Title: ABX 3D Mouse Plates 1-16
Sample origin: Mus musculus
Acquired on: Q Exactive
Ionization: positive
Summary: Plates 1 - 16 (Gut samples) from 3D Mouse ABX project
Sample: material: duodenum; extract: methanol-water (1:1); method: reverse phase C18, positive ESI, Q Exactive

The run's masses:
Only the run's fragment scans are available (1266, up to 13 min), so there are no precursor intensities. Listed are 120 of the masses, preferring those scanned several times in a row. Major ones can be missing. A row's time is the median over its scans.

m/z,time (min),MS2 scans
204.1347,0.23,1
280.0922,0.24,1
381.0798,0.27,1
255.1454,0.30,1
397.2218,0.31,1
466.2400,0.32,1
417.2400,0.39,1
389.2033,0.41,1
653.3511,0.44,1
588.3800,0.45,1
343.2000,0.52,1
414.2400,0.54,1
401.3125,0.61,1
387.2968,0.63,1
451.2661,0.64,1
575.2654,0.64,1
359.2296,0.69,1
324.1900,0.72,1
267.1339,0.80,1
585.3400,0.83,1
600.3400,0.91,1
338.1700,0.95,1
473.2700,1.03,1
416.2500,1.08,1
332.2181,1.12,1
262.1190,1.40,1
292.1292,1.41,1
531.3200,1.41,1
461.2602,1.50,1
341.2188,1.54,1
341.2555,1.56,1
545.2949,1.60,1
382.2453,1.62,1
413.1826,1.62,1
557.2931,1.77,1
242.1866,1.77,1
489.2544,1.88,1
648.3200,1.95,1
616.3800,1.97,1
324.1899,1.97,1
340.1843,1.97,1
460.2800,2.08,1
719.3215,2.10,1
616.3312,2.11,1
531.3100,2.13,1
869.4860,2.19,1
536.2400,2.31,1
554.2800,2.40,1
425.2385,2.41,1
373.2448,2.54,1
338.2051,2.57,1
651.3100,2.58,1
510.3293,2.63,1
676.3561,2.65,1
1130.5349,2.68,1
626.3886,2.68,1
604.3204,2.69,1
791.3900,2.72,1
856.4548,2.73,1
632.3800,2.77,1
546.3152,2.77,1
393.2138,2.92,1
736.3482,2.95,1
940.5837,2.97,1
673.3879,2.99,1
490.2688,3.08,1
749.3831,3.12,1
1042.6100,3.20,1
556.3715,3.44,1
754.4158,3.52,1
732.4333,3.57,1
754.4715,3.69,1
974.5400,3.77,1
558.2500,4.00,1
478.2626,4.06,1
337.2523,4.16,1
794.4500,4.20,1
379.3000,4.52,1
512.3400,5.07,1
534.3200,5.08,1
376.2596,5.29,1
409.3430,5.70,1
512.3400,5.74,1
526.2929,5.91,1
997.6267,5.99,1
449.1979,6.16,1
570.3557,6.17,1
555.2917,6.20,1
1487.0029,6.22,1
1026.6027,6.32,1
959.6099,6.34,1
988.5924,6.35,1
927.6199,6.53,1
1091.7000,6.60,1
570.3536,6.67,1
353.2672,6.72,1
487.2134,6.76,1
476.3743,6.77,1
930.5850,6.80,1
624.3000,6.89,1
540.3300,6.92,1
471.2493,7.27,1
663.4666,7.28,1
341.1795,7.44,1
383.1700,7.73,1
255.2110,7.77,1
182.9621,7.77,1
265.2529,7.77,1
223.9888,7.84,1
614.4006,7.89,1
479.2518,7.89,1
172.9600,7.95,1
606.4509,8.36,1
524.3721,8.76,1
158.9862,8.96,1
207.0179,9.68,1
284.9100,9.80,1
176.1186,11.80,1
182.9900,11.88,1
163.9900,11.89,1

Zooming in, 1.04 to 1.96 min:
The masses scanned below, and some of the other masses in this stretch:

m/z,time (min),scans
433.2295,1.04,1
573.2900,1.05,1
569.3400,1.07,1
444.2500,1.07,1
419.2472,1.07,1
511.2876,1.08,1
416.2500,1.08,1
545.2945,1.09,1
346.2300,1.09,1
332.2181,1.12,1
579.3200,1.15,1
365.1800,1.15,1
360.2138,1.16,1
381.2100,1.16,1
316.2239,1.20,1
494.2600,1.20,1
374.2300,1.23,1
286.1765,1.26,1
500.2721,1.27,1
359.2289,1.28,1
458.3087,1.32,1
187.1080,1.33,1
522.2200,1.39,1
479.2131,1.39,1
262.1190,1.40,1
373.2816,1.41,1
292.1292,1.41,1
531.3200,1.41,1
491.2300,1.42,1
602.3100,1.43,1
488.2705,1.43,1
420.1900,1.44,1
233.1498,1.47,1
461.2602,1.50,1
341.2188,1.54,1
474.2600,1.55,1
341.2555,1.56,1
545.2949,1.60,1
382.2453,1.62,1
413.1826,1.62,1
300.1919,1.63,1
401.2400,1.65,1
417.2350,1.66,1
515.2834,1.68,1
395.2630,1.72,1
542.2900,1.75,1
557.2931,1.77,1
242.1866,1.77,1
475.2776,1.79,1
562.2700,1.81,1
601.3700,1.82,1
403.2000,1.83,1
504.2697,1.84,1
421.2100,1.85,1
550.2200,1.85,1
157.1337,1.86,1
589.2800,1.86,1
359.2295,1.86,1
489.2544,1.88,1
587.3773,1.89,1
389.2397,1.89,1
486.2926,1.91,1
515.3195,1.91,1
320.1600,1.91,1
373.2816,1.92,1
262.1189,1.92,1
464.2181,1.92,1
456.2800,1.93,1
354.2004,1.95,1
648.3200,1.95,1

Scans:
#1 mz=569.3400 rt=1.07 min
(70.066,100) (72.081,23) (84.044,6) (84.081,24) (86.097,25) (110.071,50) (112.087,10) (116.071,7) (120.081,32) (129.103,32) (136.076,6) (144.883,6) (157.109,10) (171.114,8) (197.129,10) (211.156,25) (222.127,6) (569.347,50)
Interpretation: C25H45N8O7+; most likely C25H44N8O7 as [M+H]+. No structure assigned. Estimated probability 0.76.
Peaks: m/z 70.066 C4H8N+ | m/z 72.081 C4H10N+ | m/z 84.044 C4H6NO+ | m/z 84.081 C5H10N+ | m/z 86.097 C5H12N+ | m/z 110.071 C5H8N3+ | m/z 112.087 C5H10N3+ | m/z 116.071 C5H10NO2+ | m/z 120.081 C8H10N+ | m/z 136.076 C8H10NO+ | m/z 157.109 C6H13N4O+ | m/z 171.114 C8H15N2O2+ | m/z 197.129 C10H17N2O2+ | m/z 211.156 C10H19N4O+ | m/z 569.347 precursor

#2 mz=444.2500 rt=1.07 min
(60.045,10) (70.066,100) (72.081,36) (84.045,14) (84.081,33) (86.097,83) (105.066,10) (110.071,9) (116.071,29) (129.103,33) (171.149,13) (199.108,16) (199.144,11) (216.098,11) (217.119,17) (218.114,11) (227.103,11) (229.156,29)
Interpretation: Best formula C24H33N3O5 as [M+H]+; not identified further.
Peaks: m/z 60.045 C2H6NO+ | m/z 70.066 C4H8N+ | m/z 72.081 C4H10N+ | m/z 84.045 C4H6NO+ | m/z 84.081 C5H10N+ | m/z 86.097 C5H12N+ | m/z 105.066 C3H9N2O2+ | m/z 110.071 C5H8N3+ | m/z 116.071 C5H10NO2+ | m/z 171.149 C9H19N2O+ | m/z 199.108 C9H15N2O3+ | m/z 199.144 C10H19N2O2+ | m/z 216.098 C8H14N3O4+ | m/z 217.119 C9H17N2O4+ | m/z 218.114 C8H16N3O4+ | m/z 227.103 C10H15N2O4+ | m/z 229.156 C11H21N2O3+

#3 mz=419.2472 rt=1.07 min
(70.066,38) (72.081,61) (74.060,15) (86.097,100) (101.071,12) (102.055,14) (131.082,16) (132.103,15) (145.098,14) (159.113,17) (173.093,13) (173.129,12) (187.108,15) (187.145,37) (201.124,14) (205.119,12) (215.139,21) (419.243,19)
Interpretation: Fragments with one fitting formula: 173.093 C7H13N2O3+, 159.113 C7H15N2O2+, 145.098 C6H13N2O2+, 132.103 C6H14NO2+, 131.082 C5H11N2O2+, 102.055 C4H8NO2+, 101.071 C4H9N2O+, 86.097 C5H12N+, 74.060 C3H8NO+, 72.081 C4H10N+, 70.066 C4H8N+. Commonly read as 86.097 (leucine or isoleucine immonium), 70.066 (proline immonium), though other structures fit. No confident formula. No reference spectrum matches.

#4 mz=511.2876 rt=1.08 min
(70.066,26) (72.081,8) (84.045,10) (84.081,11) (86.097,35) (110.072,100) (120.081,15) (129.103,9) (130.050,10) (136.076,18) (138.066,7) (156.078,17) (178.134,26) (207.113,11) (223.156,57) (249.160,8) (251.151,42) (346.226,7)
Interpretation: Fragments with one fitting formula: 138.066 C6H8N3O+, 136.076 C8H10NO+, 130.050 C5H8NO3+, 120.081 C8H10N+, 110.072 C5H8N3+, 86.097 C5H12N+, 84.081 C5H10N+, 84.045 C4H6NO+, 72.081 C4H10N+, 70.066 C4H8N+. Commonly read as 136.076 (tyrosine immonium), 120.081 (phenylalanine immonium), 110.072 (histidine immonium), though other structures fit. Ranked ion formulas (unconfirmed): C23H39N6O7+, score 0.28. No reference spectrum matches.

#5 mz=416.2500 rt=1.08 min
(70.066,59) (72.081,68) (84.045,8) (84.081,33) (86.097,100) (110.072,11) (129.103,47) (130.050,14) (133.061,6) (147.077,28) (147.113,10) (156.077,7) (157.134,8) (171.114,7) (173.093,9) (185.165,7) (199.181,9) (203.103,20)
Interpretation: C18H34N5O6+; most likely C18H33N5O6 as [M+H]+. No structure assigned. Estimated probability 0.89.
Peaks: m/z 70.066 C4H8N+ | m/z 72.081 C4H10N+ | m/z 84.045 C4H6NO+ | m/z 84.081 C5H10N+ | m/z 86.097 C5H12N+ | m/z 110.072 C5H8N3+ | m/z 130.050 C5H8NO3+ | m/z 133.061 C4H9N2O3+ | m/z 147.077 C5H11N2O3+ | m/z 147.113 C6H15N2O2+ | m/z 156.077 C6H10N3O2+ | m/z 157.134 C8H17N2O+ | m/z 171.114 C8H15N2O2+ | m/z 173.093 C7H13N2O3+ | m/z 185.165 C10H21N2O+ | m/z 199.181 C11H23N2O+ | m/z 203.103 C8H15N2O4+

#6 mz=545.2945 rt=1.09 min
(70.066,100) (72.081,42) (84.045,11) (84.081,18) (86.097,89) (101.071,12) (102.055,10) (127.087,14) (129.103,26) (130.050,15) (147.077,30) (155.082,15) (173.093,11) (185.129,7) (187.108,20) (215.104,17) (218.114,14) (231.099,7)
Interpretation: C23H41N6O9+; most likely C23H40N6O9 as [M+H]+. No structure assigned. Estimated probability 0.85. Likely class: Polypeptides. A better scan would help confirm this.
Peaks: m/z 70.066 C4H8N+ | m/z 72.081 C4H10N+ | m/z 84.045 C4H6NO+ | m/z 84.081 C5H10N+ | m/z 86.097 C5H12N+ | m/z 101.071 C4H9N2O+ | m/z 102.055 C4H8NO2+ | m/z 127.087 C6H11N2O+ | m/z 130.050 C5H8NO3+ | m/z 147.077 C5H11N2O3+ | m/z 155.082 C7H11N2O2+ | m/z 173.093 C7H13N2O3+ | m/z 185.129 C9H17N2O2+ | m/z 187.108 C8H15N2O3+ | m/z 215.104 C10H11N6+ | m/z 218.114 C8H16N3O4+

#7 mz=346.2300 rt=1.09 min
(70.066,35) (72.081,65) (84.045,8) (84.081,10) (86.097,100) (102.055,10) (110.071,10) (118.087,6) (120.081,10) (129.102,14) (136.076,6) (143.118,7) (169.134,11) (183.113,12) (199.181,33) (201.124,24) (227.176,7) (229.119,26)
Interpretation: Fragments with one fitting formula: 143.118 C7H15N2O+, 136.076 C8H10NO+, 120.081 C8H10N+, 118.087 C5H12NO2+, 110.071 C5H8N3+, 102.055 C4H8NO2+, 86.097 C5H12N+, 84.081 C5H10N+, 84.045 C4H6NO+, 72.081 C4H10N+, 70.066 C4H8N+. Commonly read as 86.097 (leucine or isoleucine immonium), 70.066 (proline immonium), though other structures fit. No confident formula. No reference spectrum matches.

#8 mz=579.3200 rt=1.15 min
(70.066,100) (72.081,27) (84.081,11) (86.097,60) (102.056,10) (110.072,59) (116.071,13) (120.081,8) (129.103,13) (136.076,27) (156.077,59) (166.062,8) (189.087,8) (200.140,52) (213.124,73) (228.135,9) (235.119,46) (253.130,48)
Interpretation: Fragments with one fitting formula: 156.077 C6H10N3O2+, 136.076 C8H10NO+, 120.081 C8H10N+, 116.071 C5H10NO2+, 110.072 C5H8N3+, 102.056 C4H8NO2+, 86.097 C5H12N+, 84.081 C5H10N+, 72.081 C4H10N+, 70.066 C4H8N+. Commonly read as 136.076 (tyrosine immonium), 110.072 (histidine immonium), 86.097 (leucine or isoleucine immonium), though other structures fit. No confident formula. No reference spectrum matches.

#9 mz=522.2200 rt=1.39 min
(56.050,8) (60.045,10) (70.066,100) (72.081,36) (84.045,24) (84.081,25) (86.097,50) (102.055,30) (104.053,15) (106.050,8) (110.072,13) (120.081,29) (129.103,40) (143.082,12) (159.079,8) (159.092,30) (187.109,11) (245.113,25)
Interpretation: Ion formula probably C23H32N5O9+. Another ion of the same compound would help confirm this. Estimated probability 0.76.
Peaks: m/z 56.050 C3H6N+ | m/z 60.045 C2H6NO+ | m/z 70.066 C4H8N+ | m/z 72.081 C4H10N+ | m/z 84.045 C4H6NO+ | m/z 84.081 C5H10N+ | m/z 86.097 C5H12N+ | m/z 102.055 C4H8NO2+ | m/z 106.050 C3H8NO3+ | m/z 110.072 C5H8N3+ | m/z 120.081 C8H10N+ | m/z 143.082 C6H11N2O2+ | m/z 159.092 C10H11N2+ | m/z 187.109 C8H15N2O3+ | m/z 245.113 C10H17N2O5+

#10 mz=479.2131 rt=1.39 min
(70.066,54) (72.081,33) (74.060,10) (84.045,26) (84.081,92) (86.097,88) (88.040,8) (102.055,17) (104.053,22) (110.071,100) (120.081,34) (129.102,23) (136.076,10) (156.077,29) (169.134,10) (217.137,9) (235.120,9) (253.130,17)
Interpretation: Fragments with one fitting formula: 169.134 C9H17N2O+, 156.077 C6H10N3O2+, 136.076 C8H10NO+, 120.081 C8H10N+, 110.071 C5H8N3+, 102.055 C4H8NO2+, 88.040 C3H6NO2+, 86.097 C5H12N+, 84.081 C5H10N+, 84.045 C4H6NO+, 74.060 C3H8NO+, 72.081 C4H10N+, 70.066 C4H8N+. Commonly read as 120.081 (phenylalanine immonium), 110.071 (histidine immonium), 86.097 (leucine or isoleucine immonium), though other structures fit. No confident formula. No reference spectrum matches.

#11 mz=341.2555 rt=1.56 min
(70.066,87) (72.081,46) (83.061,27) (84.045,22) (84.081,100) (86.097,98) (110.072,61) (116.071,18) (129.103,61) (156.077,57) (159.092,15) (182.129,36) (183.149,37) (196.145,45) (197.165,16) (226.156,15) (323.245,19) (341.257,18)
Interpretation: Ion formula probably C17H33N4O3+. Estimated probability 0.88.
Peaks: m/z 70.066 C4H8N+ | m/z 72.081 C4H10N+ | m/z 83.061 C4H7N2+ | m/z 84.045 C4H6NO+ | m/z 84.081 C5H10N+ | m/z 86.097 C5H12N+ | m/z 110.072 C5H8N3+ | m/z 116.071 C5H10NO2+ | m/z 156.077 C6H10N3O2+ | m/z 159.092 C10H11N2+ | m/z 182.129 C9H16N3O+ | m/z 183.149 C10H19N2O+ | m/z 196.145 C10H18N3O+ | m/z 197.165 C11H21N2O+ | m/z 226.156 C11H20N3O2+ | m/z 323.245 C17H31N4O2+ loss of H2O | m/z 341.257 precursor

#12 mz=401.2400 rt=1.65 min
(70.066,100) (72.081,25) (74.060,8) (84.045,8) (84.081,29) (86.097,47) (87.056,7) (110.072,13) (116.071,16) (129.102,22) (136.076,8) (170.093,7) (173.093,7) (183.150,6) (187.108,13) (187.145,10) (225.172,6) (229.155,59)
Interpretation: C18H33N4O6+; most likely C18H32N4O6 as [M+H]+. No structure assigned. Estimated probability 0.74.
Peaks: m/z 70.066 C4H8N+ | m/z 72.081 C4H10N+ | m/z 74.060 C3H8NO+ | m/z 84.045 C4H6NO+ | m/z 84.081 C5H10N+ | m/z 86.097 C5H12N+ | m/z 87.056 C3H7N2O+ | m/z 110.072 C5H8N3+ | m/z 116.071 C5H10NO2+ | m/z 136.076 C8H10NO+ | m/z 170.093 C7H12N3O2+ | m/z 173.093 C7H13N2O3+ | m/z 183.150 C10H19N2O+ | m/z 187.108 C8H15N2O3+ | m/z 187.145 C9H19N2O2+ | m/z 225.172 C11H21N4O+ | m/z 229.155 C11H21N2O3+

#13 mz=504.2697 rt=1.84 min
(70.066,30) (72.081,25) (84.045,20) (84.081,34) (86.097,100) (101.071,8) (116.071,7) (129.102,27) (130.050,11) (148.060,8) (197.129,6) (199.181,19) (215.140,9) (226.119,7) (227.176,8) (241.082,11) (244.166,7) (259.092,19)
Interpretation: Fragments with one fitting formula: 130.050 C5H8NO3+, 116.071 C5H10NO2+, 101.071 C4H9N2O+, 86.097 C5H12N+, 84.081 C5H10N+, 84.045 C4H6NO+, 72.081 C4H10N+, 70.066 C4H8N+. Commonly read as 86.097 (leucine or isoleucine immonium), 84.081 (lysine or pipecolate immonium), 84.045 (glutamate or glutamine fragment), though other structures fit. No confident formula. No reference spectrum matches.

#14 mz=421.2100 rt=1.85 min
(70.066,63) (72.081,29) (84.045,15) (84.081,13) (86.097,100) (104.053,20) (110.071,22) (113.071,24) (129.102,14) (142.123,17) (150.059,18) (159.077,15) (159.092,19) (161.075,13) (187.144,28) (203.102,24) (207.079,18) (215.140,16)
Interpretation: C17H33N4O6S+; most likely C17H32N4O6S as [M+H]+. No structure assigned. Estimated probability 0.71.
Peaks: m/z 70.066 C4H8N+ | m/z 72.081 C4H10N+ | m/z 84.045 C4H6NO+ | m/z 84.081 C5H10N+ | m/z 86.097 C5H12N+ | m/z 104.053 C4H10NS+ | m/z 110.071 C5H8N3+ | m/z 113.071 C5H9N2O+ | m/z 142.123 C8H16NO+ | m/z 150.059 C5H12NO2S+ | m/z 159.077 C6H11N2O3+ | m/z 159.092 C10H11N2+ | m/z 161.075 C6H13N2OS+ | m/z 187.144 C9H19N2O2+ | m/z 203.102 C8H15N2O4+ | m/z 215.140 C10H19N2O3+

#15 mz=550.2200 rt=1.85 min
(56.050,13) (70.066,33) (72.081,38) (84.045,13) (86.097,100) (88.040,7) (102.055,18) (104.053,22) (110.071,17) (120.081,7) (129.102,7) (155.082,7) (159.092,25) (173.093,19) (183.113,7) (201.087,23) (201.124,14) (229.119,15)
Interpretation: Composition C21H36N5O10S+; not identified further. Estimated probability 0.92.
Peaks: m/z 56.050 C3H6N+ | m/z 70.066 C4H8N+ | m/z 72.081 C4H10N+ | m/z 84.045 C4H6NO+ | m/z 86.097 C5H12N+ | m/z 88.040 C3H6NO2+ | m/z 102.055 C4H8NO2+ | m/z 104.053 C4H10NS+ | m/z 110.071 C5H8N3+ | m/z 120.081 C8H10N+ | m/z 155.082 C7H11N2O2+ | m/z 159.092 C10H11N2+ | m/z 173.093 C7H13N2O3+ | m/z 183.113 C9H15N2O2+ | m/z 201.087 C8H13N2O4+ | m/z 201.124 C9H17N2O3+ | m/z 229.119 C10H17N2O4+

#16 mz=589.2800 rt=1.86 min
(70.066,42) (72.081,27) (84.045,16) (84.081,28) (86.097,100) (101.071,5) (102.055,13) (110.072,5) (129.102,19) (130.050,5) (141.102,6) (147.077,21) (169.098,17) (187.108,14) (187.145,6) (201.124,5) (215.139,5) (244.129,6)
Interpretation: Fragments with one fitting formula: 169.098 C8H13N2O2+, 147.077 C5H11N2O3+, 110.072 C5H8N3+, 102.055 C4H8NO2+, 101.071 C4H9N2O+, 86.097 C5H12N+, 84.081 C5H10N+, 84.045 C4H6NO+, 72.081 C4H10N+, 70.066 C4H8N+. Commonly read as 86.097 (leucine or isoleucine immonium), 84.081 (lysine or pipecolate immonium), 84.045 (glutamate or glutamine fragment), though other structures fit. No confident formula. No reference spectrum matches.

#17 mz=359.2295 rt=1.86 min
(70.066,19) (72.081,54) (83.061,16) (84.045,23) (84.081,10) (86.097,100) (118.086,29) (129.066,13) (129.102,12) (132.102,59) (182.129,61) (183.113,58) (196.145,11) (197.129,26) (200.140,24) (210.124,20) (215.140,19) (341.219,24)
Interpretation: Tentatively Gln-Val-Leu, CC(C)CC(NC(=O)C(NC(=O)C(N)CCC(N)=O)C(C)C)C(=O)O or a related isomer (C16H30N4O5, [M+H]+). Estimated probability 0.52.
Peaks: m/z 70.066 C4H8N+ | m/z 72.081 C4H10N+ | m/z 83.061 C4H7N2+ | m/z 84.045 C4H6NO+ | m/z 84.081 C5H10N+ | m/z 86.097 C5H12N+ | m/z 118.086 C5H12NO2+ | m/z 129.066 C5H9N2O2+ | m/z 132.102 C6H14NO2+ | m/z 182.129 C9H16N3O+ | m/z 183.113 C9H15N2O2+ | m/z 196.145 C10H18N3O+ | m/z 197.129 C10H17N2O2+ | m/z 200.140 C9H18N3O2+ | m/z 210.124 C10H16N3O2+ | m/z 215.140 C10H19N2O3+ | m/z 341.219 C16H29N4O4+ loss of H2O
Possible structures for C16H30N4O5 [M+H]+ (probability): Gln-Val-Leu, CC(C)CC(NC(=O)C(NC(=O)C(N)CCC(N)=O)C(C)C)C(=O)O, p=0.33 | Gln-Val-Ile, CCC(C)C(NC(=O)C(NC(=O)C(N)CCC(N)=O)C(C)C)C(=O)O, p=0.12 | not listed, p=0.55

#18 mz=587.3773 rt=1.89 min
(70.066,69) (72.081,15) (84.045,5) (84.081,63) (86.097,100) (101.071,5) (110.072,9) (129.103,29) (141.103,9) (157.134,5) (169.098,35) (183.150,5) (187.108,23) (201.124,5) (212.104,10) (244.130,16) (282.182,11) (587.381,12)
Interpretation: Ion formula probably C27H51N6O8+. Estimated probability 0.56.
Peaks: m/z 70.066 C4H8N+ | m/z 72.081 C4H10N+ | m/z 84.045 C4H6NO+ | m/z 84.081 C5H10N+ | m/z 86.097 C5H12N+ | m/z 101.071 C4H9N2O+ | m/z 110.072 C5H8N3+ | m/z 141.103 C7H13N2O+ | m/z 157.134 C8H17N2O+ | m/z 169.098 C8H13N2O2+ | m/z 183.150 C10H19N2O+ | m/z 187.108 C8H15N2O3+ | m/z 201.124 C9H17N2O3+ | m/z 212.104 C9H14N3O3+ | m/z 244.130 C10H18N3O4+ | m/z 282.182 C14H24N3O3+ | m/z 587.381 precursor

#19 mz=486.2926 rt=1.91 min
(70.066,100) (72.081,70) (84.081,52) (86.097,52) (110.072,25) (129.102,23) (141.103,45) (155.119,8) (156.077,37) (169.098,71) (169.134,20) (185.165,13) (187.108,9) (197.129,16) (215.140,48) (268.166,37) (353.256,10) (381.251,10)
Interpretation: Ion formula probably C22H40N5O7+. Estimated probability 0.69. Likely class: Polypeptides.
Peaks: m/z 70.066 C4H8N+ | m/z 72.081 C4H10N+ | m/z 84.081 C5H10N+ | m/z 86.097 C5H12N+ | m/z 110.072 C5H8N3+ | m/z 141.103 C7H13N2O+ | m/z 155.119 C8H15N2O+ | m/z 156.077 C6H10N3O2+ | m/z 169.098 C8H13N2O2+ | m/z 169.134 C9H17N2O+ | m/z 185.165 C10H21N2O+ | m/z 187.108 C8H15N2O3+ | m/z 197.129 C10H17N2O2+ | m/z 215.140 C10H19N2O3+ | m/z 268.166 C13H22N3O3+ | m/z 353.256 C18H33N4O3+ | m/z 381.251 C19H33N4O4+

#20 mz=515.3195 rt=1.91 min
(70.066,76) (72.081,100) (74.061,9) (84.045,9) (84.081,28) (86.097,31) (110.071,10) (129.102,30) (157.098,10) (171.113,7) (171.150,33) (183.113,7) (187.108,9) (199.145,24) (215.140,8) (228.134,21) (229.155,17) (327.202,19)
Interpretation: C23H43N6O7+; most likely C23H42N6O7 as [M+H]+. No structure assigned. Estimated probability 0.79. Likely class: Carboxylic acids and derivatives.
Peaks: m/z 70.066 C4H8N+ | m/z 72.081 C4H10N+ | m/z 74.061 C3H8NO+ | m/z 84.045 C4H6NO+ | m/z 84.081 C5H10N+ | m/z 86.097 C5H12N+ | m/z 110.071 C5H8N3+ | m/z 157.098 C7H13N2O2+ | m/z 171.113 C8H15N2O2+ | m/z 171.150 C9H19N2O+ | m/z 183.113 C9H15N2O2+ | m/z 187.108 C8H15N2O3+ | m/z 199.145 C10H19N2O2+ | m/z 215.140 C10H19N2O3+ | m/z 228.134 C10H18N3O3+ | m/z 229.155 C11H21N2O3+
Possible structures for C23H42N6O7 [M+H]+ (probability): CC(NC(=O)C(NC(=O)C(C)NC(=O)CNC(=O)C(NC(=O)C(N)C(C)C)C(C)C)C(C)C)C(=O)O (in silico), p=0.13 | not listed, p=0.87

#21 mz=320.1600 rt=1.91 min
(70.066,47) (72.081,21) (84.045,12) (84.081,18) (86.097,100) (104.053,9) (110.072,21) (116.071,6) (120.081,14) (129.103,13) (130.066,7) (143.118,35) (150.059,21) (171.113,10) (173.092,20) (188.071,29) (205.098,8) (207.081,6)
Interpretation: Tentatively Pro-Gly-Phe, O=C(CNC(=O)C1CCCN1)NC(Cc1ccccc1)C(=O)O or a related isomer (C16H21N3O4, [M+H]+). A better scan would help confirm this. Estimated probability 0.54.
Peaks: m/z 70.066 C4H8N+ | m/z 72.081 C4H10N+ | m/z 84.045 C4H6NO+ | m/z 84.081 C5H10N+ | m/z 86.097 C5H12N+ | m/z 110.072 C5H8N3+ | m/z 116.071 C5H10NO2+ | m/z 120.081 C8H10N+ | m/z 130.066 C9H8N+ | m/z 143.118 C7H15N2O+ | m/z 171.113 C8H15N2O2+ | m/z 173.092 C7H13N2O3+ | m/z 188.071 C11H10NO2+ | m/z 205.098 C11H13N2O2+ | m/z 207.081 C15H11O+

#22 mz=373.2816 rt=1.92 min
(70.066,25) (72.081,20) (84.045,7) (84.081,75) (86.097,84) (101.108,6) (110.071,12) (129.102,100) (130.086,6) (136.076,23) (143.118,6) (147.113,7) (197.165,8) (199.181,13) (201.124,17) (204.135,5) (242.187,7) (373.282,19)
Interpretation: Tentatively Lys-Ile-Leu, CCC(C)C(NC(=O)C(N)CCCCN)C(=O)NC(CC(C)C)C(=O)O or a related isomer (C18H36N4O4, [M+H]+). Estimated probability 0.52. Likely class: Polypeptides.
Peaks: m/z 70.066 C4H8N+ | m/z 72.081 C4H10N+ | m/z 84.045 C4H6NO+ | m/z 84.081 C5H10N+ | m/z 86.097 C5H12N+ | m/z 101.108 C5H13N2+ | m/z 110.071 C5H8N3+ | m/z 130.086 C6H12NO2+ | m/z 136.076 C8H10NO+ | m/z 143.118 C7H15N2O+ | m/z 147.113 C6H15N2O2+ | m/z 197.165 C11H21N2O+ | m/z 199.181 C11H23N2O+ | m/z 201.124 C9H17N2O3+ | m/z 204.135 C8H18N3O3+ | m/z 242.187 C12H24N3O2+ | m/z 373.282 precursor

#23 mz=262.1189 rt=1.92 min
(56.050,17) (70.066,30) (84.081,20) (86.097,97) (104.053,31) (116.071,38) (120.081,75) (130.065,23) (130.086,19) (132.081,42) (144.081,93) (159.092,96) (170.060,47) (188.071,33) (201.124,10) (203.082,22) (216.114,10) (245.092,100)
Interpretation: Likely Trp-gly, NC(Cc1c[nH]c2ccccc12)C(=O)NCC(=O)O or a close isomer (C13H15N3O3, [M+H]+). Estimated probability 0.89. Likely class: Carboxylic acids and derivatives.
Peaks: m/z 56.050 C3H6N+ | m/z 70.066 C4H8N+ | m/z 84.081 C5H10N+ | m/z 86.097 C5H12N+ | m/z 116.071 C5H10NO2+ | m/z 120.081 C8H10N+ | m/z 130.065 C9H8N+ | m/z 130.086 C6H12NO2+ | m/z 132.081 C9H10N+ | m/z 144.081 C10H10N+ | m/z 159.092 C10H11N2+ | m/z 170.060 C11H8NO+ loss of C2H8N2O2 | m/z 188.071 C11H10NO2+ loss of C2H6N2O | m/z 203.082 C11H11N2O2+ loss of C2H5NO | m/z 216.114 C12H14N3O+ loss of CH2O2 | m/z 245.092 C13H13N2O3+ loss of NH3
Possible structures for C13H15N3O3 [M+H]+ (probability): Trp-gly, NC(Cc1c[nH]c2ccccc12)C(=O)NCC(=O)O, p=0.38 | not listed, p=0.62

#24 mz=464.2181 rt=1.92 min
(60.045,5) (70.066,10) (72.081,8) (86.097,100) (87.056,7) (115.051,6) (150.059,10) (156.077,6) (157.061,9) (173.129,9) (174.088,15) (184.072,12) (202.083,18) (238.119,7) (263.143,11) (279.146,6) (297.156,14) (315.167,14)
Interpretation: C18H34N5O7S+; most likely C18H33N5O7S as [M+H]+. No structure assigned. Estimated probability 0.85. Likely class: Polypeptides.
Peaks: m/z 60.045 C2H6NO+ | m/z 70.066 C4H8N+ | m/z 72.081 C4H10N+ | m/z 86.097 C5H12N+ | m/z 87.056 C3H7N2O+ | m/z 115.051 C4H7N2O2+ | m/z 150.059 C5H12NO2S+ | m/z 156.077 C6H10N3O2+ | m/z 157.061 C6H9N2O3+ | m/z 173.129 C8H17N2O2+ | m/z 174.088 C6H12N3O3+ | m/z 184.072 C7H10N3O3+ | m/z 202.083 C7H12N3O4+ | m/z 238.119 C11H16N3O3+ | m/z 263.143 C11H23N2O3S+ | m/z 279.146 C13H19N4O3+ | m/z 297.156 C13H21N4O4+ | m/z 315.167 C13H23N4O5+
Possible structures for C18H33N5O7S [M+H]+ (probability): CCC(C)C(NC(=O)C(CO)NC(=O)C(N)CC(N)=O)C(=O)NC(CCSC)C(=O)O (in silico), p=0.10 | CSCCC(NC(=O)C(CC(C)C)NC(=O)C(CO)NC(=O)C(N)CC(N)=O)C(=O)O (in silico), p=0.06 | not listed, p=0.84

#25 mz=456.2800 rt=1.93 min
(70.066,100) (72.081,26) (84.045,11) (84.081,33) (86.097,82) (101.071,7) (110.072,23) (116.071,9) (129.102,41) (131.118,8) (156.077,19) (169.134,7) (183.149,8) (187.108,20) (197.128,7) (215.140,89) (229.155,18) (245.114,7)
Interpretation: Ion formula probably C21H38N5O6+. Estimated probability 0.67.
Peaks: m/z 70.066 C4H8N+ | m/z 72.081 C4H10N+ | m/z 84.045 C4H6NO+ | m/z 84.081 C5H10N+ | m/z 86.097 C5H12N+ | m/z 101.071 C4H9N2O+ | m/z 110.072 C5H8N3+ | m/z 116.071 C5H10NO2+ | m/z 131.118 C6H15N2O+ | m/z 156.077 C6H10N3O2+ | m/z 169.134 C9H17N2O+ | m/z 183.149 C10H19N2O+ | m/z 187.108 C8H15N2O3+ | m/z 197.128 C10H17N2O2+ | m/z 215.140 C10H19N2O3+ | m/z 229.155 C11H21N2O3+ | m/z 245.114 C10H17N2O5+

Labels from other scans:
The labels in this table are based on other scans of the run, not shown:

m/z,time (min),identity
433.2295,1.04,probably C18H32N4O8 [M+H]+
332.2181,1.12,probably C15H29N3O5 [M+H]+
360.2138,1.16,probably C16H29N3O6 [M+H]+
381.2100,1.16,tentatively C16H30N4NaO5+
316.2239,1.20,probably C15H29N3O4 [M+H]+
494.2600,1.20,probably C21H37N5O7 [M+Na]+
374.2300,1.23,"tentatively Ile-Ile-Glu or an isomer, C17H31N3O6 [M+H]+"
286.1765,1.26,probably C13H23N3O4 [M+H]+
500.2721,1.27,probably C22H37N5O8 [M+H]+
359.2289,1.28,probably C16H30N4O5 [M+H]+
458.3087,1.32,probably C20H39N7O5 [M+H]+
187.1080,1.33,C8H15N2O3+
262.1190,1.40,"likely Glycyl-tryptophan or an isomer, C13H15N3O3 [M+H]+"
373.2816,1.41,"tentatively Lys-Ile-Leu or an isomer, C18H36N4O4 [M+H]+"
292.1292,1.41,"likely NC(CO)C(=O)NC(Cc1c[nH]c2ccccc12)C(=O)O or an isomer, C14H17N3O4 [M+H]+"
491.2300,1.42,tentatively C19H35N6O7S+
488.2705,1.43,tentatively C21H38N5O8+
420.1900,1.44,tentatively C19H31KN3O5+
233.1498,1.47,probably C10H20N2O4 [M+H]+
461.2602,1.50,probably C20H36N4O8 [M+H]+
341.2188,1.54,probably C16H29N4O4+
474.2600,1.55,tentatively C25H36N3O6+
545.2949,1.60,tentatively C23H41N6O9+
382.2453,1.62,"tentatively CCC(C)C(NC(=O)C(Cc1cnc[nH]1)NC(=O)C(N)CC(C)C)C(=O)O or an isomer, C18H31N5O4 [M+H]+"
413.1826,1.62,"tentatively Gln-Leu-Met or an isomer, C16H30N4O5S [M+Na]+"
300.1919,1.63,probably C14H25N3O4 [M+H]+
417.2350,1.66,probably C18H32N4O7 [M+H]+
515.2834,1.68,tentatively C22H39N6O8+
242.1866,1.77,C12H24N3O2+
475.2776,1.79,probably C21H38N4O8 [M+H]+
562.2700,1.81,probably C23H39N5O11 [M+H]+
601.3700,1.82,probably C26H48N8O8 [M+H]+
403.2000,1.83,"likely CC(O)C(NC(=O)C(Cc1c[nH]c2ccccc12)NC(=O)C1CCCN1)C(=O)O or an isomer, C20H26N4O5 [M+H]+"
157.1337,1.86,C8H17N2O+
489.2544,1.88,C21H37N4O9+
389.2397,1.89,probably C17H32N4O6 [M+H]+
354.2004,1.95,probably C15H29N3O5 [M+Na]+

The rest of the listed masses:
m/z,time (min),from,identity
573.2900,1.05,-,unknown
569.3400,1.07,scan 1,probably C25H44N8O7 [M+H]+
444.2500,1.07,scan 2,probably C24H33N3O5 [M+H]+
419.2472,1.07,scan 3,unknown
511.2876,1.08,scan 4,unknown
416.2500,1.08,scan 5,probably C18H33N5O6 [M+H]+
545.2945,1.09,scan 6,probably C23H40N6O9 [M+H]+
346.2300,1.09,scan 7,unknown
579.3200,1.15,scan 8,unknown
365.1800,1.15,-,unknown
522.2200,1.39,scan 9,tentatively C23H32N5O9+
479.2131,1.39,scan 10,unknown
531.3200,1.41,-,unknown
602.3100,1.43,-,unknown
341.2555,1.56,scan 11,tentatively C17H33N4O3+
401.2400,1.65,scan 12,probably C18H32N4O6 [M+H]+
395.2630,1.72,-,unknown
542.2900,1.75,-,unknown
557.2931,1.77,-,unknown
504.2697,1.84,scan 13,unknown
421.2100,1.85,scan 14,probably C17H32N4O6S [M+H]+
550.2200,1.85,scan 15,C21H36N5O10S+
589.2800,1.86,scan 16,unknown
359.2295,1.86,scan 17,"tentatively Gln-Val-Leu or an isomer, C16H30N4O5 [M+H]+"
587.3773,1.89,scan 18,tentatively C27H51N6O8+
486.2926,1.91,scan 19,tentatively C22H40N5O7+
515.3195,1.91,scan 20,probably C23H42N6O7 [M+H]+
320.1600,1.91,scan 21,"tentatively Pro-Gly-Phe or an isomer, C16H21N3O4 [M+H]+"
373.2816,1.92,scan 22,"tentatively Lys-Ile-Leu or an isomer, C18H36N4O4 [M+H]+"
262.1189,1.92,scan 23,"likely Trp-gly or an isomer, C13H15N3O3 [M+H]+"
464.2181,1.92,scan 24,probably C18H33N5O7S [M+H]+
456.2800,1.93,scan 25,tentatively C21H38N5O6+
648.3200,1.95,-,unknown